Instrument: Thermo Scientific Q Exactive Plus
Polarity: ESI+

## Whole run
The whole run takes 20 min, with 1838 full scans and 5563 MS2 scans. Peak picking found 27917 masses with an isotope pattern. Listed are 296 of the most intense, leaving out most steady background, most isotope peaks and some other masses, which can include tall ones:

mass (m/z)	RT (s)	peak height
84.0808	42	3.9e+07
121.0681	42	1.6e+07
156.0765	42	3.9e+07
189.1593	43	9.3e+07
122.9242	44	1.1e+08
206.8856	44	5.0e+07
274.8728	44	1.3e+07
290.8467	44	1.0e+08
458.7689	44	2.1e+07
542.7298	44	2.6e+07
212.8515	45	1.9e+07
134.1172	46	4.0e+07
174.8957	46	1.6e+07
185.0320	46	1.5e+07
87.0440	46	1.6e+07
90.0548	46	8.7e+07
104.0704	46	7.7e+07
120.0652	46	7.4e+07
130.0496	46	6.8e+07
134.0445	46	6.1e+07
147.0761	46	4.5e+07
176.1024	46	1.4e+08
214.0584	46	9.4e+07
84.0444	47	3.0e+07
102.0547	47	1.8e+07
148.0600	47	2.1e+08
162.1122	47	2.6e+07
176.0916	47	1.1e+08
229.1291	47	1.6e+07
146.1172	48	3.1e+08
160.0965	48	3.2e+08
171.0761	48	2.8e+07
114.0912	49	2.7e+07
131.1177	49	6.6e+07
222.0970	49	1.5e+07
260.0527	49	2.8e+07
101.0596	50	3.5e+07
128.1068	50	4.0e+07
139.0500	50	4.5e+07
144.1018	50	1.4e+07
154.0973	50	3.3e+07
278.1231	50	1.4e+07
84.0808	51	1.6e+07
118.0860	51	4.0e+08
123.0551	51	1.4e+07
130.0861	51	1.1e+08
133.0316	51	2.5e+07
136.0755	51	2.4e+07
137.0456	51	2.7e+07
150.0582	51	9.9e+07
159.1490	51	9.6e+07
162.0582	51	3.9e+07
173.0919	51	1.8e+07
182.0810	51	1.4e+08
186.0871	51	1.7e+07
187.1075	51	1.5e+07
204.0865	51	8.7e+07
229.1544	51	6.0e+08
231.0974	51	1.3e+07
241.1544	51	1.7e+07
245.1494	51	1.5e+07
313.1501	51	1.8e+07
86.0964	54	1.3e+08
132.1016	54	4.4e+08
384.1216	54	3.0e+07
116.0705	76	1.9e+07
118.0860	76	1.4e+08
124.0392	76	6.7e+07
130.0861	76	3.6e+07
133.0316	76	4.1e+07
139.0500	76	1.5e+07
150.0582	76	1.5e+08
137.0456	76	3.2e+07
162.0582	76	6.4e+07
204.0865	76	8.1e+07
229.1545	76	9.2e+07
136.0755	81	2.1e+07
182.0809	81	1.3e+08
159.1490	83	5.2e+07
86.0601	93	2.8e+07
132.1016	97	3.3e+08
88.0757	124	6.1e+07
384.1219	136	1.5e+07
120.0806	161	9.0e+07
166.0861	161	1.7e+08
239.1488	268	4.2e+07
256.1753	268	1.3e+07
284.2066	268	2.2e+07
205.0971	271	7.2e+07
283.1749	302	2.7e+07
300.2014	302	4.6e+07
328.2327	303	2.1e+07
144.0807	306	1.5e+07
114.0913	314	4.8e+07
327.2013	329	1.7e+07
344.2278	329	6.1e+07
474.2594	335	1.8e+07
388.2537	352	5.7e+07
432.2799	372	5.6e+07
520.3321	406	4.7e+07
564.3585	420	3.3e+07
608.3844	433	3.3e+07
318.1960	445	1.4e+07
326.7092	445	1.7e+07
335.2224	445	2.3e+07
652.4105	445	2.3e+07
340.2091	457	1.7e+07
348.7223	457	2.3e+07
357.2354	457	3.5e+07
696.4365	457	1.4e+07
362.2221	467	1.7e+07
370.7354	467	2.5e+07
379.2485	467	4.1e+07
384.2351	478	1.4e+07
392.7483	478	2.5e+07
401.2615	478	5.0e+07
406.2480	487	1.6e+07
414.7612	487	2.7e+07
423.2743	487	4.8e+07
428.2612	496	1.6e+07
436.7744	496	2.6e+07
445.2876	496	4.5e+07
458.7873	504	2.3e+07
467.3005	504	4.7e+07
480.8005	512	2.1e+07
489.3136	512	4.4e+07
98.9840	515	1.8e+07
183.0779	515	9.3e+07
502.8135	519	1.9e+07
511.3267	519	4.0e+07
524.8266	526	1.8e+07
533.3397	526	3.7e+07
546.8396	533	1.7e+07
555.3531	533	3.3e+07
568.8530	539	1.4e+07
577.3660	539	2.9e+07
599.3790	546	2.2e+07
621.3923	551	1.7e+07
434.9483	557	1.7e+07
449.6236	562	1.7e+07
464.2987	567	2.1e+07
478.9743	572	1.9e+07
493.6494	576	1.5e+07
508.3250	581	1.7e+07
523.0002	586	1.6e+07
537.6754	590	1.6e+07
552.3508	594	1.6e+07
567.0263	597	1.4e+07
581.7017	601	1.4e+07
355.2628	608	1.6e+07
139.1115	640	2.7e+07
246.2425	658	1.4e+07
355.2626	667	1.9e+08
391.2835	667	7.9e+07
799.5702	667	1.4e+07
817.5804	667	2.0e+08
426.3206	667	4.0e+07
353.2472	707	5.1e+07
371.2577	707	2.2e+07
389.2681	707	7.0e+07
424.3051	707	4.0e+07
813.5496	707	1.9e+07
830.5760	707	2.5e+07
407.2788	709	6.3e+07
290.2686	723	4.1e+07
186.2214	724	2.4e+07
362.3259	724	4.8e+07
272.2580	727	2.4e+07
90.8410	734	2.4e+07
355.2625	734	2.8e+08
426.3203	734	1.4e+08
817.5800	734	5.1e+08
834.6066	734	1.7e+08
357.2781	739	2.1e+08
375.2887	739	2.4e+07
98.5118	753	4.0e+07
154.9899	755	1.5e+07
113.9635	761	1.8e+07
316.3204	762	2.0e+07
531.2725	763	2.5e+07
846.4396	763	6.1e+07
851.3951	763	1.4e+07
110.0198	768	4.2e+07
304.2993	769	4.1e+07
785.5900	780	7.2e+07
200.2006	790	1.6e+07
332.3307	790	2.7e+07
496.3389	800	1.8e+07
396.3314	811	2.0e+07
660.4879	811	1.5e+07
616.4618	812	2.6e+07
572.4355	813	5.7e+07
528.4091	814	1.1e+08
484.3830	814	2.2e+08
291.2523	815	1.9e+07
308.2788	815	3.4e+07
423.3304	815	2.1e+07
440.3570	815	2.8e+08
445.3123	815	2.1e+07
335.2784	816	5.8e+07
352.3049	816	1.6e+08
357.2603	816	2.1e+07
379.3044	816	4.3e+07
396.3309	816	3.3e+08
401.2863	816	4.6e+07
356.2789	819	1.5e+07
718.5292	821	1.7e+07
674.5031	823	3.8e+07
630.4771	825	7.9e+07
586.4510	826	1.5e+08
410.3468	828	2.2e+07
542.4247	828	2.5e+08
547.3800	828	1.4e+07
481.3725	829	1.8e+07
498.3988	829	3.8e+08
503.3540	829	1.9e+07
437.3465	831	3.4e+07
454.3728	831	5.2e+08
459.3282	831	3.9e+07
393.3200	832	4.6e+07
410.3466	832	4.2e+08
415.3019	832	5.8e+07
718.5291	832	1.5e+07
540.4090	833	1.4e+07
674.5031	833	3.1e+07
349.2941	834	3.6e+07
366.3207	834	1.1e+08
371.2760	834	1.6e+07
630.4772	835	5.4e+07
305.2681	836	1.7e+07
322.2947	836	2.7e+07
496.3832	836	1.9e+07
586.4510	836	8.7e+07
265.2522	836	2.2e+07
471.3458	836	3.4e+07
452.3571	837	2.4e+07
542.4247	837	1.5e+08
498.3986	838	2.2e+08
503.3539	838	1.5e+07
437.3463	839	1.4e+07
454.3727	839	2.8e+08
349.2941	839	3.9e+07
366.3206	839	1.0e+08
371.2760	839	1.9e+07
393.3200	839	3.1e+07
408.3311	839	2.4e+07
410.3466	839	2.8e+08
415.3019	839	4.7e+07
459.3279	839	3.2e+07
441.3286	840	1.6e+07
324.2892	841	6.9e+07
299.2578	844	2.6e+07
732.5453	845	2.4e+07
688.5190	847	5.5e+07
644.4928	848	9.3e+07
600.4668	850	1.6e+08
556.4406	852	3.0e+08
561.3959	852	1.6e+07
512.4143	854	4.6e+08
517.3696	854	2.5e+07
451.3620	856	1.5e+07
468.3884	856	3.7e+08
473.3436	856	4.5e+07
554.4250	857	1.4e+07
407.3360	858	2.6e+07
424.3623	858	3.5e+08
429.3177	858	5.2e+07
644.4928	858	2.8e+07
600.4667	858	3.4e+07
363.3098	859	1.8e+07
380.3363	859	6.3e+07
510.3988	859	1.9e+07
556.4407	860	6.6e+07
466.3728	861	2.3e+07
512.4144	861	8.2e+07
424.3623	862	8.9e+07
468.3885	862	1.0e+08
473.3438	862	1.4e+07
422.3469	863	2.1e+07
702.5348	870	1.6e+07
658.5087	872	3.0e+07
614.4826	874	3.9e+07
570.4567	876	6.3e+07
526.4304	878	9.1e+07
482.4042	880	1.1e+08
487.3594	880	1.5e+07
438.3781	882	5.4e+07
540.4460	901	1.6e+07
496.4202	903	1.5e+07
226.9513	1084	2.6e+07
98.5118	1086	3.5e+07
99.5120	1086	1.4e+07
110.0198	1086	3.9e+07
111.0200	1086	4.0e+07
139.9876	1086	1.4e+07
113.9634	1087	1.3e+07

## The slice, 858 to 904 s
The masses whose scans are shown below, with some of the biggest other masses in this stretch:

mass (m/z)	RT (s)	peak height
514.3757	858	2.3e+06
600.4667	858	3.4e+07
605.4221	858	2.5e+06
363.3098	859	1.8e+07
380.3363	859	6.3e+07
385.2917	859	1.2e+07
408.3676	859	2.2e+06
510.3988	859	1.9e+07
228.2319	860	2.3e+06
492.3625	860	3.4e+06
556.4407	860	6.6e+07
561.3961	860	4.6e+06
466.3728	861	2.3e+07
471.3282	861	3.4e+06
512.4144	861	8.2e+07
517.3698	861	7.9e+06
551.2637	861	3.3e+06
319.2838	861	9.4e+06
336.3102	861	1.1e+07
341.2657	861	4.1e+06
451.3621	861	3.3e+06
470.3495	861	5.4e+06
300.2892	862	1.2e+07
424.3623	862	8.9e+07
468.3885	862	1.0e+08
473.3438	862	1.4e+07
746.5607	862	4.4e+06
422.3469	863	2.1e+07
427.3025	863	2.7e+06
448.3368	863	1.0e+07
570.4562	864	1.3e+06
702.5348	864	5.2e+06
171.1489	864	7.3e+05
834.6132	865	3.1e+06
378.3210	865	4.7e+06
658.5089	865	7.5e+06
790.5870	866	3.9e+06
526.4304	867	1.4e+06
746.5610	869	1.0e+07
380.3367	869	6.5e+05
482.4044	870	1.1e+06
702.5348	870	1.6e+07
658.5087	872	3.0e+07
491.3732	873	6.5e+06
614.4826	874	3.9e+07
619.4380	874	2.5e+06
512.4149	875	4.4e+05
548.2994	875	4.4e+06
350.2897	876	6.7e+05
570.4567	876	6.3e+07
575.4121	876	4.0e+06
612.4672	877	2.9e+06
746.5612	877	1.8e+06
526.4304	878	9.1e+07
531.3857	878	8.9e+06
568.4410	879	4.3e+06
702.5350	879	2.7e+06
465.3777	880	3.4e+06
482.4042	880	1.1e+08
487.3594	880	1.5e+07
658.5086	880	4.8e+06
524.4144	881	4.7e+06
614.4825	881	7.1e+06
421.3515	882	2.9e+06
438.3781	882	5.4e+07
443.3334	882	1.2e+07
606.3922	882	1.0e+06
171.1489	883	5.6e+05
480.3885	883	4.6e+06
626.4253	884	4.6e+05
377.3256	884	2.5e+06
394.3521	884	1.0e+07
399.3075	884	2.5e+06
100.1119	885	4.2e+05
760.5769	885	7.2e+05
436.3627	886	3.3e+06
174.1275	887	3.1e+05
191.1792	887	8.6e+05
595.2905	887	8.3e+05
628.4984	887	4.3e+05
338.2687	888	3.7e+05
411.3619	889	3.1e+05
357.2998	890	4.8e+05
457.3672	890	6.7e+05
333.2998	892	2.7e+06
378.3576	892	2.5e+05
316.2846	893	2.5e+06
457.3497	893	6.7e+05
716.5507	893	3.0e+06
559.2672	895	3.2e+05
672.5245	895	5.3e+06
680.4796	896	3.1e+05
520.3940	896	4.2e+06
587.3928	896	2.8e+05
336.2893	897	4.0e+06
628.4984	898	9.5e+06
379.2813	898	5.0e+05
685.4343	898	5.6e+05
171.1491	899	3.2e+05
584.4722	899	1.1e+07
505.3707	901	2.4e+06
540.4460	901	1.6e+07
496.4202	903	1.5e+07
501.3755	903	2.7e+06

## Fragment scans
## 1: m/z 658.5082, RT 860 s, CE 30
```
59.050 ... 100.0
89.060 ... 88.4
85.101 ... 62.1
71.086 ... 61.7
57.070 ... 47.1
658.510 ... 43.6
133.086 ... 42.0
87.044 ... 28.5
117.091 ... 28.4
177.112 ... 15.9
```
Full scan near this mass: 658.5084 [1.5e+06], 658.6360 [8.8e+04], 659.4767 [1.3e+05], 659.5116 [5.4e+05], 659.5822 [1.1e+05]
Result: C33H72NO11+; most likely C33H68O11 as [M+NH4]+. No structure assigned. Estimated probability 0.93. Class: Organooxygen compounds.
Peak formulas, by exact mass: 57.070 C4H9+; 59.050 C3H7O+; 71.086 C5H11+; 85.101 C6H13+; 87.044 C4H7O2+; 89.060 C4H9O2+; 117.091 C6H13O2+; 133.086 C6H13O3+; 177.112 C8H17O4+; 658.510 C33H72NO11+ (precursor)
Chance of each structure for C33H68O11 [M+NH4]+: CCCCCCCCCCOCC(C)OCC(C)OCC(C)OCCOCCOCCOCCOCCOCCOCCO (49%); none of these (51%)

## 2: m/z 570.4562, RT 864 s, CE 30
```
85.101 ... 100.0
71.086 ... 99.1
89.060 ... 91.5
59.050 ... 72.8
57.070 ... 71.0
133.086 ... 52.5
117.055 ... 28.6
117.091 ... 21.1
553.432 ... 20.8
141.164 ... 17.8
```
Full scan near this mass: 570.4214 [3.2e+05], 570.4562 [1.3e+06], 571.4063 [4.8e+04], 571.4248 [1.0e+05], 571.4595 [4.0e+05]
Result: C29H64NO9+; most likely C29H60O9 as [M+NH4]+. No structure assigned. Estimated probability 0.96. Class: Organooxygen compounds.
Peak formulas, by exact mass: 57.070 C4H9+; 59.050 C3H7O+; 71.086 C5H11+; 85.101 C6H13+; 89.060 C4H9O2+; 117.055 C5H9O3+; 117.091 C6H13O2+; 133.086 C6H13O3+; 141.164 C10H21+; 553.432 C29H61O9+ (NH3 lost)
Chance of each structure for C29H60O9 [M+NH4]+: CCCCCCCCCCOCC(C)OCC(C)OCC(C)OCCOCCOCCOCCOCCO (in silico) (21%); none of these (79%)

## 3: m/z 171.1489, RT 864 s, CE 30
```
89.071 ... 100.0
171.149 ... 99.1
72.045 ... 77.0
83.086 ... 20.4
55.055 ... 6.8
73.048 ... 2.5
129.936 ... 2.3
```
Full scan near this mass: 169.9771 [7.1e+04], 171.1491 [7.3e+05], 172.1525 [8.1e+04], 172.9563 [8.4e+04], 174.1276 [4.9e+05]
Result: C9H19N2O+; most likely C9H18N2O as [M+H]+. No structure assigned. Estimated probability 0.91.
Peak formulas, by exact mass: 55.055 C4H7+ (C5H12N2O lost); 72.045 C3H6NO+ (C6H13N lost); 83.086 C6H11+ (C3H8N2O lost); 89.071 C3H9N2O+ (C6H10 lost); 171.149 C9H19N2O+ (precursor)
Chance of each structure for C9H18N2O [M+H]+: 3-Cyclohexyl-1,1-dimethylurea, CN(C)C(=O)NC1CCCCC1 (28%); none of these (72%)

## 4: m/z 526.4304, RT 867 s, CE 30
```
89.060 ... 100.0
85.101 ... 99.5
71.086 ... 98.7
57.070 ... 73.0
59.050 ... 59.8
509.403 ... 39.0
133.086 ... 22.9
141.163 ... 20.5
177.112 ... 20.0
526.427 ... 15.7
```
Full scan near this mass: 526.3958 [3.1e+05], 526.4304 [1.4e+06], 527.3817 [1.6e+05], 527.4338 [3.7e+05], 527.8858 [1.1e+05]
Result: C27H60NO8+; most likely C27H56O8 as [M+NH4]+. No structure assigned. Estimated probability 0.93. Class: Organooxygen compounds.
Peak formulas, by exact mass: 57.070 C4H9+; 59.050 C3H7O+; 71.086 C5H11+; 85.101 C6H13+; 141.163 C10H21+; 509.403 C27H57O8+ (NH3 lost); 526.427 C27H60NO8+ (precursor)
Chance of each structure for C27H56O8 [M+NH4]+: CCCCCCCCCCOCC(C)OCC(C)OCC(C)OCCOCCOCCOCCO (in silico) (18%); none of these (82%)

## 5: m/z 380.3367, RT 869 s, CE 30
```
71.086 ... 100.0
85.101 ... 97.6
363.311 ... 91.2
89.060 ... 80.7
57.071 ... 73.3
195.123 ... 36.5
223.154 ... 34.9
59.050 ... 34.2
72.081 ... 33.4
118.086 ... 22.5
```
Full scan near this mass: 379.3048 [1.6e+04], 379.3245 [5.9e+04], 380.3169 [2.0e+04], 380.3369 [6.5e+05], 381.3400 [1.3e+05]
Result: Ion formula C20H46NO5+; adduct and structure open. Estimated probability 0.98. Class: Organooxygen compounds.
Peak formulas, by exact mass: 57.071 C4H9+; 59.050 C3H7O+; 71.086 C5H11+; 85.101 C6H13+; 195.123 C8H19O5+ (C12H27N lost); 223.154 C10H23O5+ (C10H23N lost); 363.311 C20H43O5+ (NH3 lost)

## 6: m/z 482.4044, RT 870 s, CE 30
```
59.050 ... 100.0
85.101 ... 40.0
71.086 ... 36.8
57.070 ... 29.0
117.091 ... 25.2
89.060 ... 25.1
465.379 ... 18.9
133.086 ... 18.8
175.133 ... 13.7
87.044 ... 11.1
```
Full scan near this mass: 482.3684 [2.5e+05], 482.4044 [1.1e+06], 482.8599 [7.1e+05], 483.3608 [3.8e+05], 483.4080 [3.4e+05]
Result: C25H56NO7+; most likely C25H52O7 as [M+NH4]+. No structure assigned. Estimated probability 0.96. Class: Organooxygen compounds.
Peak formulas, by exact mass: 57.070 C4H9+; 59.050 C3H7O+; 71.086 C5H11+; 85.101 C6H13+; 87.044 C4H7O2+; 117.091 C6H13O2+; 175.133 C9H19O3+; 465.379 C25H53O7+ (NH3 lost)
Chance of each structure for C25H52O7 [M+NH4]+: CCCCCCCCCCOCC(C)OCC(C)OCC(C)OCCOCCOCCO (in silico) (21%); CCCCCCCCCCCCCOCCOCCOCCOCCOCCOCCO (3%); none of these (76%)

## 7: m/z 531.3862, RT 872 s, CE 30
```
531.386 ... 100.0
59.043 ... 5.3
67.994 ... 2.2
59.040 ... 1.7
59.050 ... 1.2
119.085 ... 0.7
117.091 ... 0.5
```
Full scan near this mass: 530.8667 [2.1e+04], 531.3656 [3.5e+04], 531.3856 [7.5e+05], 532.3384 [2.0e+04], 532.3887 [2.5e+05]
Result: Ion formula C27H56NaO8+; adduct and structure open. This ion alone may not settle the call.

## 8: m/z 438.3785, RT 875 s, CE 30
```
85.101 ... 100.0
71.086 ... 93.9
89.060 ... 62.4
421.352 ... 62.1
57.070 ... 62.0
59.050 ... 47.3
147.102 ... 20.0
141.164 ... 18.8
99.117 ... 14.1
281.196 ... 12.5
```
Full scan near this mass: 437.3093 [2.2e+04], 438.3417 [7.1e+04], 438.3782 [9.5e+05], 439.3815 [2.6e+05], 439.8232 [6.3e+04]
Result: C23H52NO6+; most likely C23H48O6 as [M+NH4]+. No structure assigned. Estimated probability 0.96. Class: Organooxygen compounds.
Peak formulas, by exact mass: 57.070 C4H9+; 59.050 C3H7O+; 71.086 C5H11+; 85.101 C6H13+; 99.117 C7H15+; 141.164 C10H21+; 147.102 C7H15O3+; 281.196 C13H29O6+ (C10H23N lost); 421.352 C23H49O6+ (NH3 lost)
Chance of each structure for C23H48O6 [M+NH4]+: CCCCCCCCCCOCC(C)OCC(C)OCC(C)OCCOCCO (in silico) (16%); none of these (84%)

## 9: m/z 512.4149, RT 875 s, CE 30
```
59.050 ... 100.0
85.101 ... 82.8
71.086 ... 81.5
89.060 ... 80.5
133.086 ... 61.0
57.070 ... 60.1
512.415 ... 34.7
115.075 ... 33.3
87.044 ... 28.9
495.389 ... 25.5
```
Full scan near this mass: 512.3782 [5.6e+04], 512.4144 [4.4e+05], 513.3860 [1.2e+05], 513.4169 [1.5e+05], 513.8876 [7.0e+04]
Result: C26H58NO8+; most likely C26H54O8 as [M+NH4]+. No structure assigned. Estimated probability 0.97. Class: Organooxygen compounds.
Peak formulas, by exact mass: 57.070 C4H9+; 59.050 C3H7O+; 71.086 C5H11+; 85.101 C6H13+; 87.044 C4H7O2+; 89.060 C4H9O2+; 115.075 C6H11O2+; 133.086 C6H13O3+; 495.389 C26H55O8+ (NH3 lost); 512.415 C26H58NO8+ (precursor)
Chance of each structure for C26H54O8 [M+NH4]+: CCCCCCCCCCOCC(C)OCC(C)OCCOCCOCCOCCOCCO (in silico) (20%); Dodecylheptaglycol, CCCCCCCCCCCCOCCOCCOCCOCCOCCOCCOCCO (3%); none of these (77%)

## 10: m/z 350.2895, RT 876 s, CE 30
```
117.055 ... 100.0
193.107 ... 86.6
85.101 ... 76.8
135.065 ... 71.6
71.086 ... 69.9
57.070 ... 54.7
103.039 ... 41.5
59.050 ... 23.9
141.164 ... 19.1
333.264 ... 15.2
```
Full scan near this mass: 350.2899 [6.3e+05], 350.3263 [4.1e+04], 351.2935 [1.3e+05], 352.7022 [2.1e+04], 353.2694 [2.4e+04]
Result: C18H40NO5+; most likely C18H36O5 as [M+NH4]+. No structure assigned. This scan alone may not settle the call. Estimated probability 0.91.
Peak formulas, by exact mass: 57.070 C4H9+; 59.050 C3H7O+; 71.086 C5H11+; 85.101 C6H13+; 103.039 C4H7O3+; 117.055 C5H9O3+; 135.065 C5H11O4+; 141.164 C10H21+; 193.107 C8H17O5+ (C10H23N lost); 333.264 C18H37O5+ (NH3 lost)

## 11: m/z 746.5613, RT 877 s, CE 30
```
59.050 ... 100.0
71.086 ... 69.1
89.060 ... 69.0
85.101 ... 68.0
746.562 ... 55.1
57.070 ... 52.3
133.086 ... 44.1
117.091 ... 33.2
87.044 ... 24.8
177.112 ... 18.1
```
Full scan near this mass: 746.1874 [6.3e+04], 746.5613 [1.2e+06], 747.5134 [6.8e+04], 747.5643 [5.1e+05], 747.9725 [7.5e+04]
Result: C37H80NO13+; most likely C37H76O13 as [M+NH4]+. No structure assigned. Estimated probability 0.83.
Peak formulas, by exact mass: 57.070 C4H9+; 59.050 C3H7O+; 71.086 C5H11+; 85.101 C6H13+; 87.044 C4H7O2+; 89.060 C4H9O2+; 117.091 C6H13O2+; 133.086 C6H13O3+; 177.112 C8H17O4+; 746.562 C37H80NO13+ (precursor)
Chance of each structure for C37H76O13 [M+NH4]+: CCCCCCCCCCOCC(C)OCC(C)OCC(C)OCCOCCOCCOCCOCCOCCOCCOCCOCCO (in silico) (18%); none of these (82%)

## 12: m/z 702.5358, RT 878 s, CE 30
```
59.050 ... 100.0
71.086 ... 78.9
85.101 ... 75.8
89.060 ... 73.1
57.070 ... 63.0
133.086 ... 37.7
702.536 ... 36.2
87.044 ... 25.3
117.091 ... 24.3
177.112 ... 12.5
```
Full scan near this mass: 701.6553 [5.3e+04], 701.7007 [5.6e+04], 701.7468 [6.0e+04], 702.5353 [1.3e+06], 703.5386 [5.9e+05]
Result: C35H76NO12+; most likely C35H72O12 as [M+NH4]+. No structure assigned. Estimated probability 0.78. Class: Organooxygen compounds.
Peak formulas, by exact mass: 57.070 C4H9+; 59.050 C3H7O+; 71.086 C5H11+; 85.101 C6H13+; 87.044 C4H7O2+; 89.060 C4H9O2+; 117.091 C6H13O2+; 133.086 C6H13O3+; 177.112 C8H17O4+; 702.536 C35H76NO12+ (precursor)
Chance of each structure for C35H72O12 [M+NH4]+: CCCCCCCCCCOCC(C)OCC(C)OCC(C)OCCOCCOCCOCCOCCOCCOCCOCCO (in silico) (15%); CCCCCCCCCCCCCOCCOCCOCCOCCOCCOCCOCCOCCOCCOCCOCCO (4%); none of these (81%)

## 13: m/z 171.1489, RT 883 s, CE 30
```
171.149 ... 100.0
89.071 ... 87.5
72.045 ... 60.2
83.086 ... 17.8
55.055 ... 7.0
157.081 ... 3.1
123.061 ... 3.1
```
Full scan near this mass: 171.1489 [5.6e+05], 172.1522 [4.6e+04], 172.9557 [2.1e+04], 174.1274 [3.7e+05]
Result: C9H19N2O+; most likely C9H18N2O as [M+H]+. No structure assigned. Estimated probability 0.90.
Peak formulas, by exact mass: 55.055 C4H7+ (C5H12N2O lost); 72.045 C3H6NO+ (C6H13N lost); 83.086 C6H11+ (C3H8N2O lost); 89.071 C3H9N2O+ (C6H10 lost); 171.149 C9H19N2O+ (precursor)
Chance of each structure for C9H18N2O [M+H]+: 3-Cyclohexyl-1,1-dimethylurea, CN(C)C(=O)NC1CCCCC1 (28%); none of these (72%)

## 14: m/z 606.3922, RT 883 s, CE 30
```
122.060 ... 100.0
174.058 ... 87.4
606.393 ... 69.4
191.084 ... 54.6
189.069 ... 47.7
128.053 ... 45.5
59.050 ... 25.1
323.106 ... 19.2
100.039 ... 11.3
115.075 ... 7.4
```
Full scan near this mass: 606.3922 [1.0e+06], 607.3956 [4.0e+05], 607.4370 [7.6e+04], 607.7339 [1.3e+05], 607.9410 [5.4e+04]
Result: C33H56N3O5S+; most likely C33H55N3O5S as [M+H]+. No structure assigned. Estimated probability 0.89. Class: Carboxylic acids and derivatives.
Peak formulas, by exact mass: 59.050 C3H7O+; 100.039 C4H6NO2+; 115.075 C6H11O2+; 122.060 C7H8NO+; 128.053 C6H10NS+; 174.058 C7H12NO2S+; 606.393 C33H56N3O5S+ (precursor)
Chance of each structure for C33H55N3O5S [M+H]+: CCCCCCCCCCCCCCCCCC(=O)NC(C(=O)NCC1NC(C(=O)O)C(C)(C)S1)c1ccc(O)cc1 (in silico) (14%); CCCCCCCCCCCCCCCCCC(=O)Oc1ccc(C(N)C(=O)NCC2NC(C(=O)O)C(C)(C)S2)cc1 (in silico) (3%); none of these (83%)

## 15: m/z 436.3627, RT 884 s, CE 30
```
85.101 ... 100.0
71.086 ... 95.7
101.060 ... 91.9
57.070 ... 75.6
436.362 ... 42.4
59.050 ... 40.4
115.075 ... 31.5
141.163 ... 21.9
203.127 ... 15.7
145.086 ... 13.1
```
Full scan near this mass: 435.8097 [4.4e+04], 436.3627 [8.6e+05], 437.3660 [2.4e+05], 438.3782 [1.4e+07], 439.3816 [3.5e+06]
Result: C23H50NO6+; most likely C23H46O6 as [M+NH4]+. No structure assigned. Estimated probability 0.81.
Peak formulas, by exact mass: 57.070 C4H9+; 59.050 C3H7O+; 71.086 C5H11+; 85.101 C6H13+; 101.060 C5H9O2+; 115.075 C6H11O2+; 141.163 C10H21+; 145.086 C7H13O3+; 203.127 C10H19O4+; 436.362 C23H50NO6+ (precursor)

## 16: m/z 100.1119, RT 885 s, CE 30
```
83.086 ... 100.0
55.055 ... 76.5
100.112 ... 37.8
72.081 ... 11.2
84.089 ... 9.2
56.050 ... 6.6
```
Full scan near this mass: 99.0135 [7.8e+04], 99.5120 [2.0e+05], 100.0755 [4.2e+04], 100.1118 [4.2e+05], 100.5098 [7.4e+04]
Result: C6H14N+; most likely C6H13N as [M+H]+. No structure assigned. Estimated probability 0.87. Class: Organonitrogen compounds.
Peak formulas, by exact mass: 55.055 C4H7+ (C2H7N lost); 56.050 C3H6N+ (C3H8 lost); 72.081 C4H10N+ (C2H4 lost); 83.086 C6H11+ (NH3 lost); 100.112 C6H14N+ (precursor)
Chance of each structure for C6H13N [M+H]+: Cyclohexylamine, NC1CCCCC1 (12%); 2,2,3,3-tetramethylaziridine, CC1(C)NC1(C)C (4%); none of these (84%)

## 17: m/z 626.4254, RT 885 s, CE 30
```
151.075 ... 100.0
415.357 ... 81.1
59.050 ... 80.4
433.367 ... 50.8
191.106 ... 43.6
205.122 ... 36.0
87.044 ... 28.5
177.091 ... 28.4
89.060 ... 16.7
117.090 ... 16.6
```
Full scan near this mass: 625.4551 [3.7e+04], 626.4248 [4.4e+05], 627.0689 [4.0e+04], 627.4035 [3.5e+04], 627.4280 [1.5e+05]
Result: C34H60NO9+; most likely C34H56O9 as [M+NH4]+. No structure assigned. Estimated probability 0.96. Class: Prenol lipids.
Peak formulas, by exact mass: 59.050 C3H7O+; 87.044 C4H7O2+; 117.090 C6H13O2+; 151.075 C9H11O2+; 177.091 C11H13O2+; 191.106 C12H15O2+; 205.122 C13H17O2+; 415.357 C28H47O2+; 433.367 C28H49O3+ (C6H11NO6 lost)

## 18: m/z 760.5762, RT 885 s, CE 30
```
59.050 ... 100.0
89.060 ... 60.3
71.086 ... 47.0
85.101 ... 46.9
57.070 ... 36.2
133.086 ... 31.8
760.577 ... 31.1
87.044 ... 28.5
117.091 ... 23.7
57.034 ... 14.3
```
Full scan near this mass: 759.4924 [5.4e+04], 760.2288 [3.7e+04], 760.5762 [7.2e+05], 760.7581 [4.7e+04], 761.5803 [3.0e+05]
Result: C38H82NO13+; most likely C38H78O13 as [M+NH4]+. No structure assigned. Estimated probability 0.91. Class: Organooxygen compounds.
Peak formulas, by exact mass: 57.034 C3H5O+; 57.070 C4H9+; 59.050 C3H7O+; 71.086 C5H11+; 85.101 C6H13+; 87.044 C4H7O2+; 89.060 C4H9O2+; 117.091 C6H13O2+; 133.086 C6H13O3+; 760.577 C38H82NO13+ (precursor)
Chance of each structure for C38H78O13 [M+NH4]+: CCCCCCCCCCOCC(C)OCC(C)OCC(C)OCC(C)OCCOCCOCCOCCOCCOCCOCCOCCO (in silico) (21%); none of these (79%)

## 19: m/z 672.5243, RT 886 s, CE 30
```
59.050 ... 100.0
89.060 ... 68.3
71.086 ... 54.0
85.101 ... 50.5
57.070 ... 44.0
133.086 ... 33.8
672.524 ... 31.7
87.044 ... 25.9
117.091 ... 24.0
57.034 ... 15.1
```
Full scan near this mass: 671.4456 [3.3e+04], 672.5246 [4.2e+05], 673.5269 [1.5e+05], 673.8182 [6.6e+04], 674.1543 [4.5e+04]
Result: C34H74NO11+; most likely C34H70O11 as [M+NH4]+. No structure assigned. Estimated probability 0.92. Class: Organooxygen compounds.
Peak formulas, by exact mass: 57.034 C3H5O+; 57.070 C4H9+; 59.050 C3H7O+; 71.086 C5H11+; 85.101 C6H13+; 87.044 C4H7O2+; 89.060 C4H9O2+; 117.091 C6H13O2+; 133.086 C6H13O3+; 672.524 C34H74NO11+ (precursor)
Chance of each structure for C34H70O11 [M+NH4]+: CCCCCCCCCCOCC(C)OCC(C)OCC(C)OCC(C)OCCOCCOCCOCCOCCOCCO (in silico) (18%); none of these (82%)

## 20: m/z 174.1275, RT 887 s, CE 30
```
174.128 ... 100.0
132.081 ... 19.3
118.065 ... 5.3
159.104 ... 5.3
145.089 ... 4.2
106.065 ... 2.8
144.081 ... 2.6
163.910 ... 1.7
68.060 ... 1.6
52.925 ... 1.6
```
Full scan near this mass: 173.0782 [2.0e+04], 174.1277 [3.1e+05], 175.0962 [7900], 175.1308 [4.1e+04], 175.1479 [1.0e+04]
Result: Likely 2,2,4-Trimethyl-1,2-dihydroquinoline, CC1=CC(C)(C)Nc2ccccc21 or a close isomer (C12H15N, [M+H]+). Estimated probability 0.71. Class: Quinolines and derivatives.
Peak formulas, by exact mass: 106.065 C7H8N+ (C5H8 lost); 118.065 C8H8N+ (C4H8 lost); 132.081 C9H10N+ (C3H6 lost); 144.081 C10H10N+ (C2H6 lost); 145.089 C10H11N+•; 159.104 C11H13N+•; 174.128 C12H16N+ (precursor)
Chance of each structure for C12H15N [M+H]+: 2,2,4-Trimethyl-1,2-dihydroquinoline, CC1=CC(C)(C)Nc2ccccc21 (42%); none of these (58%)

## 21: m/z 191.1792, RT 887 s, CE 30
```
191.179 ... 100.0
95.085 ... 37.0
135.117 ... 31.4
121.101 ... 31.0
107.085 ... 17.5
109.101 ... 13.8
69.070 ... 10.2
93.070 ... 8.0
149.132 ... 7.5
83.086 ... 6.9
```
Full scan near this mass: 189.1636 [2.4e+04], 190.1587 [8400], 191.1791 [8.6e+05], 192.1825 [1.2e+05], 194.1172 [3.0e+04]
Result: Ion formula C14H23+; adduct and structure open. Estimated probability 1.00.
Peak formulas, by exact mass: 69.070 C5H9+ (C9H14 lost); 83.086 C6H11+ (C8H12 lost); 93.070 C7H9+ (C7H14 lost); 95.085 C7H11+ (C7H12 lost); 107.085 C8H11+ (C6H12 lost); 109.101 C8H13+ (C6H10 lost); 121.101 C9H13+ (C5H10 lost); 135.117 C10H15+ (C4H8 lost); 149.132 C11H17+ (C3H6 lost); 191.179 C14H23+ (precursor)

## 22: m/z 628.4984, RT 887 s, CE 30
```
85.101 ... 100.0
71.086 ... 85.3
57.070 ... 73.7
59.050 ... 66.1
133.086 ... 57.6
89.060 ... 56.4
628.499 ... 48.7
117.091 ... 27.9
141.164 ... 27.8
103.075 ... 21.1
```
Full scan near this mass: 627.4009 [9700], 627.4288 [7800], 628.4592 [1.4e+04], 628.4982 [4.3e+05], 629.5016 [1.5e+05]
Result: C32H70NO10+; most likely C32H66O10 as [M+NH4]+. No structure assigned. Estimated probability 0.94. Class: Organooxygen compounds.
Peak formulas, by exact mass: 57.070 C4H9+; 59.050 C3H7O+; 71.086 C5H11+; 85.101 C6H13+; 89.060 C4H9O2+; 103.075 C5H11O2+; 117.091 C6H13O2+; 133.086 C6H13O3+; 141.164 C10H21+; 628.499 C32H70NO10+ (precursor)
Chance of each structure for C32H66O10 [M+NH4]+: CCCCCCCCCCOCC(C)OCC(C)OCC(C)OCC(C)OCCOCCOCCOCCOCCO (in silico) (17%); none of these (83%)

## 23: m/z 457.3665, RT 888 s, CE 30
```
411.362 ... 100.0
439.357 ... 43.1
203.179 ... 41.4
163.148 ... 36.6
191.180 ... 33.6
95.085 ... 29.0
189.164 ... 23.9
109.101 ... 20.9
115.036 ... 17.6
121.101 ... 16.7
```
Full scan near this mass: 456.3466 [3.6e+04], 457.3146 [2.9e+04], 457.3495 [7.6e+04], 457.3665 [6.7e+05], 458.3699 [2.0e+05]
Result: [M+H]+, C30H48O3, CC1(C)CCC2(C(=O)O)CCC3(C)C(=CCC4C5(C)CCC(O)C(C)(C)C5CCC43C)C2C1, Oleanolic acid [level 2] The isomer Ursolic acid (CC1CCC2(C(=O)O)CCC3(C)C(=CCC4C5(C)CCC(O)C(C)(C)C5CCC43C)C2C1C) fits about as well. Compound class: Lipids and lipid-like molecules > Prenol lipids.
Peak formulas, by exact mass: 95.085 C7H11+; 109.101 C8H13+; 121.101 C9H13+; 163.148 C12H19+; 189.164 C14H21+; 191.180 C14H23+; 203.179 C15H23+; 411.362 C29H47O+ (CH2O2 lost); 439.357 C30H47O2+ (H2O lost)

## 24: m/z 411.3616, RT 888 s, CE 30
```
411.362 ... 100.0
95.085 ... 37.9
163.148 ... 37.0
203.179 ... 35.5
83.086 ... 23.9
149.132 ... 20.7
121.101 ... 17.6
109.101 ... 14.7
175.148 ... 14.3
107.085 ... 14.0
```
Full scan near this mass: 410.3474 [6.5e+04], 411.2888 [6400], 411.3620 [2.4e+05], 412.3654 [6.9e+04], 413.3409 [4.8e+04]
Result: Ion formula C29H47O+; adduct and structure open. Estimated probability 1.00. Class: Prenol lipids.
Peak formulas, by exact mass: 83.086 C6H11+; 95.085 C7H11+; 107.085 C8H11+; 109.101 C8H13+; 121.101 C9H13+; 149.132 C11H17+; 163.148 C12H19+; 175.148 C13H19+; 203.179 C15H23+; 411.362 C29H47O+ (precursor)

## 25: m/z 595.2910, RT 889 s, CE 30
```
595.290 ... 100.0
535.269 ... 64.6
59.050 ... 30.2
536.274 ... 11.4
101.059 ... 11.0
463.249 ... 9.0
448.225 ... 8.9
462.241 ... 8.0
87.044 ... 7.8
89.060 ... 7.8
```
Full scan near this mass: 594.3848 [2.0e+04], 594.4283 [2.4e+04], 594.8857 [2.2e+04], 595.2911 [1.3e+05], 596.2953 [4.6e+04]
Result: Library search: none. Formula: undetermined. Precursor loses C2H4O2 to 535.269, C5H8O4 to 463.249. Low-mass fragments fit 101.059 C5H9O2+, 89.060 C4H9O2+, 87.044 C4H7O2+, 59.050 C3H7O+.

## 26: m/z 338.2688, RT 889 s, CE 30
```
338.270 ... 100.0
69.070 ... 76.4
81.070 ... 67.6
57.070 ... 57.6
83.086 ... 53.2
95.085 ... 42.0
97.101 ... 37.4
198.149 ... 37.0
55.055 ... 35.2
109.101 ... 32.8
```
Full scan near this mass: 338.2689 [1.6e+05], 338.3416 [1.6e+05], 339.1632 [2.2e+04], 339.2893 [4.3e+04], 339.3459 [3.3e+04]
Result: Ion formula C20H36NO3+; adduct and structure open. Estimated probability 1.00.
Peak formulas, by exact mass: 55.055 C4H7+; 57.070 C4H9+; 69.070 C5H9+; 81.070 C6H9+; 83.086 C6H11+; 95.085 C7H11+; 97.101 C7H13+; 109.101 C8H13+; 198.149 C11H20NO2+ (C9H16O lost); 338.270 C20H36NO3+ (precursor)

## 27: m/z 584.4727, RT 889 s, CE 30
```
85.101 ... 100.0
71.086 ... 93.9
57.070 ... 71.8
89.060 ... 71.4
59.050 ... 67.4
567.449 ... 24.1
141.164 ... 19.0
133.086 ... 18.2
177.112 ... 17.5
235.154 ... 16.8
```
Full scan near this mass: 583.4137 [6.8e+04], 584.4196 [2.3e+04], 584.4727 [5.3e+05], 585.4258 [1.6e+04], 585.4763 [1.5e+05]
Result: C30H66NO9+; most likely C30H62O9 as [M+NH4]+. No structure assigned. Estimated probability 0.94. Class: Organooxygen compounds.
Peak formulas, by exact mass: 57.070 C4H9+; 59.050 C3H7O+; 71.086 C5H11+; 85.101 C6H13+; 89.060 C4H9O2+; 133.086 C6H13O3+; 141.164 C10H21+; 177.112 C8H17O4+; 235.154 C11H23O5+; 567.449 C30H63O9+ (NH3 lost)
Chance of each structure for C30H62O9 [M+NH4]+: CCCCCCCCCCOCC(C)OCC(C)OCC(C)OCC(C)OCCOCCOCCOCCO (in silico) (22%); none of these (78%)

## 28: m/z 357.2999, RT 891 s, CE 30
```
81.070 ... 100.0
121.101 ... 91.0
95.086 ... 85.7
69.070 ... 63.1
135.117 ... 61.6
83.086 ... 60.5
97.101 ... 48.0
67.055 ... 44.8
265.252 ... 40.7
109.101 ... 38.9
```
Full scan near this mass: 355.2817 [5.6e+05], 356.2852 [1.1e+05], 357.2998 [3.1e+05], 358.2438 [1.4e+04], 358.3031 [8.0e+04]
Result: C21H40O4, seen as [M+H]+: MG 18:1. Class: monoacylglycerol.
Peak formulas, by exact mass: 67.055 C5H7+; 69.070 C5H9+; 81.070 C6H9+; 83.086 C6H11+; 95.086 C7H11+; 97.101 C7H13+; 109.101 C8H13+; 121.101 C9H13+; 135.117 C10H15+; 265.252 C18H33O+ (C3H8O3 lost)

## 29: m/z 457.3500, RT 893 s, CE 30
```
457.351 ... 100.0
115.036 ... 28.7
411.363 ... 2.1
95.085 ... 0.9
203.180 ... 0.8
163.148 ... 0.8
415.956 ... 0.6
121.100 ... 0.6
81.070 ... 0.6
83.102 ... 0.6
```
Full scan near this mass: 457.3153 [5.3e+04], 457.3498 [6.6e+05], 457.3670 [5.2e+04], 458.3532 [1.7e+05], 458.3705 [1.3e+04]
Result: C24H50NaO6+; most likely C24H50O6 as [M+Na]+. No structure assigned. This ion alone may not settle the call. Estimated probability 0.76.
Peak formulas, by exact mass: 115.036 C3H8NaO3+; 457.351 C24H50NaO6+ (precursor)

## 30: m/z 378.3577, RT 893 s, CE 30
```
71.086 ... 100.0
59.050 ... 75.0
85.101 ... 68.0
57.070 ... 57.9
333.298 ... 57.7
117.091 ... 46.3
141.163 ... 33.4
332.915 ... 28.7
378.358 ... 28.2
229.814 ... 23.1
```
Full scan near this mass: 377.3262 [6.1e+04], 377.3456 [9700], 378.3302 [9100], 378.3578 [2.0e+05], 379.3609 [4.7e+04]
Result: C21H48NO4+; most likely C21H44O4 as [M+NH4]+. No structure assigned. Estimated probability 0.93. Class: Organooxygen compounds.
Peak formulas, by exact mass: 57.070 C4H9+; 59.050 C3H7O+; 71.086 C5H11+; 85.101 C6H13+; 117.091 C6H13O2+; 141.163 C10H21+; 378.358 C21H48NO4+ (precursor)
Chance of each structure for C21H44O4 [M+NH4]+: 1-[1-(1-dodecoxypropan-2-yloxy)propan-2-yloxy]propan-2-ol, CCCCCCCCCCCCOCC(C)OCC(C)OCC(C)O (43%); 2-[2-(2-dodecoxypropoxy)propoxy]propan-1-ol, CCCCCCCCCCCCOC(C)COC(C)COC(C)CO (8%); none of these (49%)

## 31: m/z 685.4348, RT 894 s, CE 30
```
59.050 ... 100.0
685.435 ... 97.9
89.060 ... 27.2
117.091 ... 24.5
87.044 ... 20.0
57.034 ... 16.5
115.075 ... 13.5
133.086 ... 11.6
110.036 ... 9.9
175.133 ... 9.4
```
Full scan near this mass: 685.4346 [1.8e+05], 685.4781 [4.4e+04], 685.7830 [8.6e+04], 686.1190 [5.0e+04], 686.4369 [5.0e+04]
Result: [M+Na]+ of C42H63O4P; best candidate, uncertain: Tris(2,4-di-tert-butylphenyl)phosphate, CC(C)(C)c1ccc(OP(=O)(Oc2ccc(C(C)(C)C)cc2C(C)(C)C)Oc2ccc(C(C)(C)C)cc2C(C)(C)C)c(C(C)(C)C)c1. Estimated probability 0.58. Class: Organic phosphoric acids and derivatives. This ion alone may not settle the call. The spectrum may be mixed.
Peak formulas, by exact mass: 57.034 C3H5O+; 59.050 C3H7O+; 685.435 C42H63NaO4P+ (precursor)

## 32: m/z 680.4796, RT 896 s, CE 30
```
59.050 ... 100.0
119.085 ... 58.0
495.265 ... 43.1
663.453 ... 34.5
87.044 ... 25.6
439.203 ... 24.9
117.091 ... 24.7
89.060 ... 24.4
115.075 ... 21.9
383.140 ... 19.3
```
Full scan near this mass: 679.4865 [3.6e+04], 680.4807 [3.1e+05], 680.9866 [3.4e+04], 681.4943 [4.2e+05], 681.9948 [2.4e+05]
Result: Best ion formula, uncertain: C42H67NO4P+. Estimated probability 0.54.
Peak formulas, by exact mass: 59.050 C3H7O+; 119.085 C9H11+; 383.140 C22H24O4P+; 439.203 C26H32O4P+; 495.265 C30H40O4P+ (C12H27N lost); 663.453 C42H64O4P+ (NH3 lost)
Chance of each structure for C42H63O4P [M+NH4]+: Tris(2,4-di-tert-butylphenyl)phosphate, CC(C)(C)c1ccc(OP(=O)(Oc2ccc(C(C)(C)C)cc2C(C)(C)C)Oc2ccc(C(C)(C)C)cc2C(C)(C)C)c(C(C)(C)C)c1 (24%); tris(3,5-ditert-butylphenyl) phosphate, CC(C)(C)c1cc(OP(=O)(Oc2cc(C(C)(C)C)cc(C(C)(C)C)c2)Oc2cc(C(C)(C)C)cc(C(C)(C)C)c2)cc(C(C)(C)C)c1 (7%); tris(2,5-ditert-butylphenyl) phosphate, CC(C)(C)c1ccc(C(C)(C)C)c(OP(=O)(Oc2cc(C(C)(C)C)ccc2C(C)(C)C)Oc2cc(C(C)(C)C)ccc2C(C)(C)C)c1 (4%); none of these (65%)

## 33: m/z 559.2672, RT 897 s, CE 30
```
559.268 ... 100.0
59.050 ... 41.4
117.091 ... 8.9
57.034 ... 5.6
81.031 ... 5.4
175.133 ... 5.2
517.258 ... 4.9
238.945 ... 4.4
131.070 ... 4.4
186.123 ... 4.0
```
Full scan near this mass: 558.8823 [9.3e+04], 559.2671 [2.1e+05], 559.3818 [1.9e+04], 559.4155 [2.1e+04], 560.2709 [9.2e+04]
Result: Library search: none. Tentative formulas, best first: C33H36N4NaO3+ 0.09. Precursor loses C2H2O to 517.258. Low-mass fragments fit 131.070 C6H11O3+, 117.091 C6H13O2+, 59.050 C3H7O+, 57.034 C3H5O+.

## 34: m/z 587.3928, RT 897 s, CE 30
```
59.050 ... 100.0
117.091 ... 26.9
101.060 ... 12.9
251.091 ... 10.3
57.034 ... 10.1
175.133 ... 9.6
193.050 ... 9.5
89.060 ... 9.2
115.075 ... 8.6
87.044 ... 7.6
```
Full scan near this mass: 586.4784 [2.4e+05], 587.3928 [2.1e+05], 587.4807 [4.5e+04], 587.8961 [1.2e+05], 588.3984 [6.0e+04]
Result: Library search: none. Tentative formulas, best first: C35H55O7+ 0.77; C28H60O10P+ 0.19. If C35H55O7+: assigned product ions: 251.091 C13H15O5+, 193.050 C10H9O4+, 175.133 C9H19O3+, 117.091 C6H13O2+, 115.075 C6H11O2+, 101.060 C5H9O2+, 87.044 C4H7O2+, 59.050 C3H7O+, 57.034 C3H5O+. The spectrum may be mixed.

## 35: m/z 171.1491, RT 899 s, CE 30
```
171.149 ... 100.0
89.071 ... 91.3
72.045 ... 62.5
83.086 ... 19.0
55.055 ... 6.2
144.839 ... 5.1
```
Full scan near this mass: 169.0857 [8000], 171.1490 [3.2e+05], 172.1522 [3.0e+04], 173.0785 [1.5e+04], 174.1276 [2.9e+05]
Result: C9H19N2O+; most likely C9H18N2O as [M+H]+. No structure assigned. Estimated probability 0.90.
Peak formulas, by exact mass: 55.055 C4H7+ (C5H12N2O lost); 72.045 C3H6NO+ (C6H13N lost); 83.086 C6H11+ (C3H8N2O lost); 89.071 C3H9N2O+ (C6H10 lost); 171.149 C9H19N2O+ (precursor)
Chance of each structure for C9H18N2O [M+H]+: 3-Cyclohexyl-1,1-dimethylurea, CN(C)C(=O)NC1CCCCC1 (28%); none of these (72%)

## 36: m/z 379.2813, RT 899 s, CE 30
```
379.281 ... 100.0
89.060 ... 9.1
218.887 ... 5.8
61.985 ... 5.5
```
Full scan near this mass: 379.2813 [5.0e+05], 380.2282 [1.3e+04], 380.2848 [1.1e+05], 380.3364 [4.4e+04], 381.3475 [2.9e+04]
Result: Best ion formula, uncertain: C21H40NaO4+.

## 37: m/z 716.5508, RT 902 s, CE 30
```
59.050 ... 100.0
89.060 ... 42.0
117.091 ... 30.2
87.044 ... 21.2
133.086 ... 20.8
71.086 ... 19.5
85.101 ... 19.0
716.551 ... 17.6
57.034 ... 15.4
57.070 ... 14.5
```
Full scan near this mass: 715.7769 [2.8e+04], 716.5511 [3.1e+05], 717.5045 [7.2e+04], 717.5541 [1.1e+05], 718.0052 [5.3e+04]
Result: C36H78NO12+; most likely C36H74O12 as [M+NH4]+. No structure assigned. Estimated probability 0.76.
Peak formulas, by exact mass: 57.034 C3H5O+; 57.070 C4H9+; 59.050 C3H7O+; 71.086 C5H11+; 85.101 C6H13+; 87.044 C4H7O2+; 89.060 C4H9O2+; 117.091 C6H13O2+; 133.086 C6H13O3+; 716.551 C36H78NO12+ (precursor)
Chance of each structure for C36H74O12 [M+NH4]+: CCCCCCCCCCOCC(C)OCC(C)OCC(C)OCC(C)OCCOCCOCCOCCOCCOCCOCCO (in silico) (15%); none of these (85%)

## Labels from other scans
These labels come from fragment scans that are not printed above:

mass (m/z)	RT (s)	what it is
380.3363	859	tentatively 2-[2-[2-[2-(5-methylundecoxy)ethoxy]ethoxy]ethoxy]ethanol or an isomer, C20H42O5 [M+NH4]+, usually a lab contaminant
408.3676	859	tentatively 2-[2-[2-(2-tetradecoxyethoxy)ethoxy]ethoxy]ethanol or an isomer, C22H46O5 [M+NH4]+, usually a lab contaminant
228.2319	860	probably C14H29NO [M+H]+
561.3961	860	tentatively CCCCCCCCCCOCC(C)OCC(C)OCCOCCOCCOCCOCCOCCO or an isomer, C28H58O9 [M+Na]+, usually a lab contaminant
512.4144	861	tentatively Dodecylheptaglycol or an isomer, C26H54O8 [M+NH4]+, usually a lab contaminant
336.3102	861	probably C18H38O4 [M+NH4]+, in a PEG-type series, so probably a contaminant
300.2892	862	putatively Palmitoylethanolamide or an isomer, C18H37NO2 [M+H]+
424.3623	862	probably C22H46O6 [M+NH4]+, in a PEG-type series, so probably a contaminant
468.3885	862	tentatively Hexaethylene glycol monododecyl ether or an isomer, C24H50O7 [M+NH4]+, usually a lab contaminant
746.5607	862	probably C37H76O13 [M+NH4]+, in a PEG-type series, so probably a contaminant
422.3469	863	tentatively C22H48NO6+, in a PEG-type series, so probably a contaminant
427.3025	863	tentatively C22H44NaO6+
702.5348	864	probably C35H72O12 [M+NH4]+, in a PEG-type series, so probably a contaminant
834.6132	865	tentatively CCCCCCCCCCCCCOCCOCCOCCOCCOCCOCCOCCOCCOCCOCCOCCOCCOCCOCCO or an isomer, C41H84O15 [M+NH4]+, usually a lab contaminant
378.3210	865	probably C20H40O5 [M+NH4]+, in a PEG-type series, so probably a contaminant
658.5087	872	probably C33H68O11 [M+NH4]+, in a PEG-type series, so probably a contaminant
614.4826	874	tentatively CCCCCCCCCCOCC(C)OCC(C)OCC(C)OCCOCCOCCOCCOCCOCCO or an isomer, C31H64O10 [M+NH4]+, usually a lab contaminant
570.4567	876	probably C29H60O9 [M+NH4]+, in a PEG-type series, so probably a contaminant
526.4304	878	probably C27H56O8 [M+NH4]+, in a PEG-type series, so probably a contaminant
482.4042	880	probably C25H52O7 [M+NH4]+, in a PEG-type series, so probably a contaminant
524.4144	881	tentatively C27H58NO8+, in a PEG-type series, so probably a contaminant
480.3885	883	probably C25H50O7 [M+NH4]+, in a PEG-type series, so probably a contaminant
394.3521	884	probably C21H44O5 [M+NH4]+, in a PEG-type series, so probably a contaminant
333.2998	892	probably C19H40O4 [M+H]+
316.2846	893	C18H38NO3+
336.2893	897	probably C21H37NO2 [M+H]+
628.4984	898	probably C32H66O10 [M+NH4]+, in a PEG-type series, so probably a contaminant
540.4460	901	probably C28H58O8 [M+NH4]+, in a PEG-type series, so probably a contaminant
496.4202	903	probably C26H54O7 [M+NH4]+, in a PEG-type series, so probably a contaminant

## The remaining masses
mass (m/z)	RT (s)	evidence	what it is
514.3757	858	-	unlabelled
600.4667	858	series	likely a PEG-type polymer or detergent, in a series with steps of C2H4O
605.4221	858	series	likely a PEG-type polymer or detergent, in a series with steps of C2H4O
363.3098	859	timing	probably [M+H]+ of the molecule that gives 380.3363 (C20H42O5), usually a lab contaminant
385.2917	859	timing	probably [M+Na]+ of the molecule that gives 380.3363 (C20H42O5), usually a lab contaminant
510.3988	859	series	likely a PEG-type polymer or detergent, in a series with steps of C2H4O
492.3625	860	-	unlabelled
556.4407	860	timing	probably [M+NH4]+ of the molecule that gives 561.3961 (tentatively CCCCCCCCCCOCC(C)OCC(C)OCCOCCOCCOCCOCCOCCO or an isomer), usually a lab contaminant
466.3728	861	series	likely a PEG-type polymer or detergent, in a series with steps of C2H4O
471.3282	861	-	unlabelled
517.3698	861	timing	probably [M+Na]+ of the molecule that gives 512.4144 (tentatively Dodecylheptaglycol or an isomer), usually a lab contaminant
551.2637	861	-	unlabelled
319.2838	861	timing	probably [M+H]+ of the molecule that gives 336.3102 (C18H38O4), in a PEG-type series, so probably a contaminant
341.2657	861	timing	probably [M+Na]+ of the molecule that gives 336.3102 (C18H38O4), in a PEG-type series, so probably a contaminant
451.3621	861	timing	probably [M+H]+ of the molecule that gives 468.3885 (tentatively Hexaethylene glycol monododecyl ether or an isomer), usually a lab contaminant
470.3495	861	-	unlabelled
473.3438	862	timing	probably [M+Na]+ of the molecule that gives 468.3885 (tentatively Hexaethylene glycol monododecyl ether or an isomer), usually a lab contaminant
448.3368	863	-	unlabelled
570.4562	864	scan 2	probably C29H60O9 [M+NH4]+
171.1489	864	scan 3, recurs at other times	probably C9H18N2O [M+H]+ (perhaps background, or a peak's tail)
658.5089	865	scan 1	probably C33H68O11 [M+NH4]+
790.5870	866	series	likely a PEG-type polymer or detergent, in a series with steps of C2H4O
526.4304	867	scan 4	probably C27H56O8 [M+NH4]+
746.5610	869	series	likely a PEG-type polymer or detergent, in a series with steps of C2H4O
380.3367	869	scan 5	C20H46NO5+
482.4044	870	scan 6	probably C25H52O7 [M+NH4]+
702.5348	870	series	likely a PEG-type polymer or detergent, in a series with steps of C2H4O
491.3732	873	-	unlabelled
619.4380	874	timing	probably [M+Na]+ of the molecule that gives 614.4826 (C31H64O10), usually a lab contaminant
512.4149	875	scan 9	probably C26H54O8 [M+NH4]+
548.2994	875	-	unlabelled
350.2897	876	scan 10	probably C18H36O5 [M+NH4]+
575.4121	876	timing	probably [M+Na]+ of the molecule that gives 570.4567 (C29H60O9), in a PEG-type series, so probably a contaminant
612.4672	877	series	likely a PEG-type polymer or detergent, in a series with steps of C2H4O
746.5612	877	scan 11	probably C37H76O13 [M+NH4]+
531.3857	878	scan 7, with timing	probably [M+Na]+ of the molecule that gives 526.4304 (C27H56O8), in a PEG-type series, so probably a contaminant
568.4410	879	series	likely a PEG-type polymer or detergent, in a series with steps of C2H4O
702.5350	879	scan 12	probably C35H72O12 [M+NH4]+, in a PEG-type series, so probably a contaminant
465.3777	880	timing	probably [M+H]+ of the molecule that gives 482.4042 (C25H52O7), in a PEG-type series, so probably a contaminant
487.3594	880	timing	probably [M+Na]+ of the molecule that gives 482.4042 (C25H52O7), in a PEG-type series, so probably a contaminant
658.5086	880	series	likely a PEG-type polymer or detergent, in a series with steps of C2H4O
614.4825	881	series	likely a PEG-type polymer or detergent, in a series with steps of C2H4O
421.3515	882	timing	probably [M+H]+ of the molecule that gives 438.3781 (C23H48O6), in a PEG-type series, so probably a contaminant
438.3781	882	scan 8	probably C23H48O6 [M+NH4]+, in a PEG-type series, so probably a contaminant
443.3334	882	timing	probably [M+Na]+ of the molecule that gives 438.3781 (C23H48O6), in a PEG-type series, so probably a contaminant
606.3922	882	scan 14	probably C33H55N3O5S [M+H]+
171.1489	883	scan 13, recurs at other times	probably C9H18N2O [M+H]+ (perhaps background, or a peak's tail)
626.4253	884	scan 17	probably C34H56O9 [M+NH4]+
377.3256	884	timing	probably [M+H]+ of the molecule that gives 394.3521 (C21H44O5), in a PEG-type series, so probably a contaminant
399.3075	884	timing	probably [M+Na]+ of the molecule that gives 394.3521 (C21H44O5), in a PEG-type series, so probably a contaminant
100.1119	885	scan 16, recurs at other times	probably C6H13N [M+H]+ (perhaps background, or a peak's tail)
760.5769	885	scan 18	probably C38H78O13 [M+NH4]+
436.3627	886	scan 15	probably C23H46O6 [M+NH4]+, in a PEG-type series, so probably a contaminant
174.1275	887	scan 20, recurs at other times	likely 2,2,4-Trimethyl-1,2-dihydroquinoline or an isomer, C12H15N [M+H]+, usually a lab contaminant (perhaps background, or a peak's tail)
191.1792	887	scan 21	C14H23+
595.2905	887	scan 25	unlabelled
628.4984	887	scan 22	probably C32H66O10 [M+NH4]+
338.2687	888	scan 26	C20H36NO3+
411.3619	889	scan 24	C29H47O+
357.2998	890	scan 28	putatively MG 18:1, C21H40O4 [M+H]+
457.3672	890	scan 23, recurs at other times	putatively Oleanolic acid or an isomer, C30H48O3 [M+H]+ (perhaps background, or a peak's tail)
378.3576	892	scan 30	probably C21H44O4 [M+NH4]+
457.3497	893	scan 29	probably C24H50O6 [M+Na]+
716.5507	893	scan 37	probably C36H74O12 [M+NH4]+, in a PEG-type series, so probably a contaminant
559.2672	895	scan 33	unlabelled
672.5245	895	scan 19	probably C34H70O11 [M+NH4]+, in a PEG-type series, so probably a contaminant
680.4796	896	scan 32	tentatively C42H67NO4P+
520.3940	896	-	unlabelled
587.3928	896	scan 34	unlabelled
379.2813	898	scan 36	tentatively C21H40NaO4+
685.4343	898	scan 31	tentatively Tris(2,4-di-tert-butylphenyl)phosphate, C42H63O4P [M+Na]+ (the spectrum may be mixed), usually a lab contaminant
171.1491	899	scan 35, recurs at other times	probably C9H18N2O [M+H]+ (perhaps background, or a peak's tail)
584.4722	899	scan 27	probably C30H62O9 [M+NH4]+, in a PEG-type series, so probably a contaminant
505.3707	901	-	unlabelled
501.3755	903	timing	probably [M+Na]+ of the molecule that gives 496.4202 (C26H54O7), in a PEG-type series, so probably a contaminant

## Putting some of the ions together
- At 859 s, 3 masses probably come from one molecule, tentatively 2-[2-[2-[2-(5-methylundecoxy)ethoxy]ethoxy]ethoxy]ethanol or an isomer (C20H42O5), usually a lab contaminant: 380.3363 [M+NH4]+, 363.3098 [M+H]+ and 385.2917 [M+Na]+.
- At 860 s, 2 masses probably come from one molecule, tentatively CCCCCCCCCCOCC(C)OCC(C)OCCOCCOCCOCCOCCOCCO or an isomer (C28H58O9), usually a lab contaminant: 561.3961 [M+Na]+ and 556.4407 [M+NH4]+.
- At 861 s, 2 masses probably come from one molecule, tentatively Dodecylheptaglycol or an isomer (C26H54O8), usually a lab contaminant: 512.4144 [M+NH4]+ and 517.3698 [M+Na]+.
- At 861 s, 3 masses probably come from one molecule, C18H38O4, in a PEG-type series, so probably a contaminant: 336.3102 [M+NH4]+, 319.2838 [M+H]+ and 341.2657 [M+Na]+.
- At 862 s, 3 masses probably come from one molecule, tentatively Hexaethylene glycol monododecyl ether or an isomer (C24H50O7), usually a lab contaminant: 468.3885 [M+NH4]+, 451.3621 [M+H]+ and 473.3438 [M+Na]+.
- At 874 s, 2 masses probably come from one molecule, tentatively CCCCCCCCCCOCC(C)OCC(C)OCC(C)OCCOCCOCCOCCOCCOCCO or an isomer (C31H64O10), usually a lab contaminant: 614.4826 [M+NH4]+ and 619.4380 [M+Na]+.
- At 876 s, 2 masses probably come from one molecule, C29H60O9, in a PEG-type series, so probably a contaminant: 570.4567 [M+NH4]+ and 575.4121 [M+Na]+.
- At 878 s, 2 masses probably come from one molecule, C27H56O8, in a PEG-type series, so probably a contaminant: 526.4304 [M+NH4]+ and 531.3857 [M+Na]+.
- At 880 s, 3 masses probably come from one molecule, C25H52O7, in a PEG-type series, so probably a contaminant: 482.4042 [M+NH4]+, 465.3777 [M+H]+ and 487.3594 [M+Na]+.
- At 882 s, 3 masses probably come from one molecule, C23H48O6, in a PEG-type series, so probably a contaminant: 438.3781 [M+NH4]+, 421.3515 [M+H]+ and 443.3334 [M+Na]+.
- At 884 s, 3 masses probably come from one molecule, C21H44O5, in a PEG-type series, so probably a contaminant: 394.3521 [M+NH4]+, 377.3256 [M+H]+ and 399.3075 [M+Na]+.
- At 903 s, 2 masses probably come from one molecule, C26H54O7, in a PEG-type series, so probably a contaminant: 496.4202 [M+NH4]+ and 501.3755 [M+Na]+.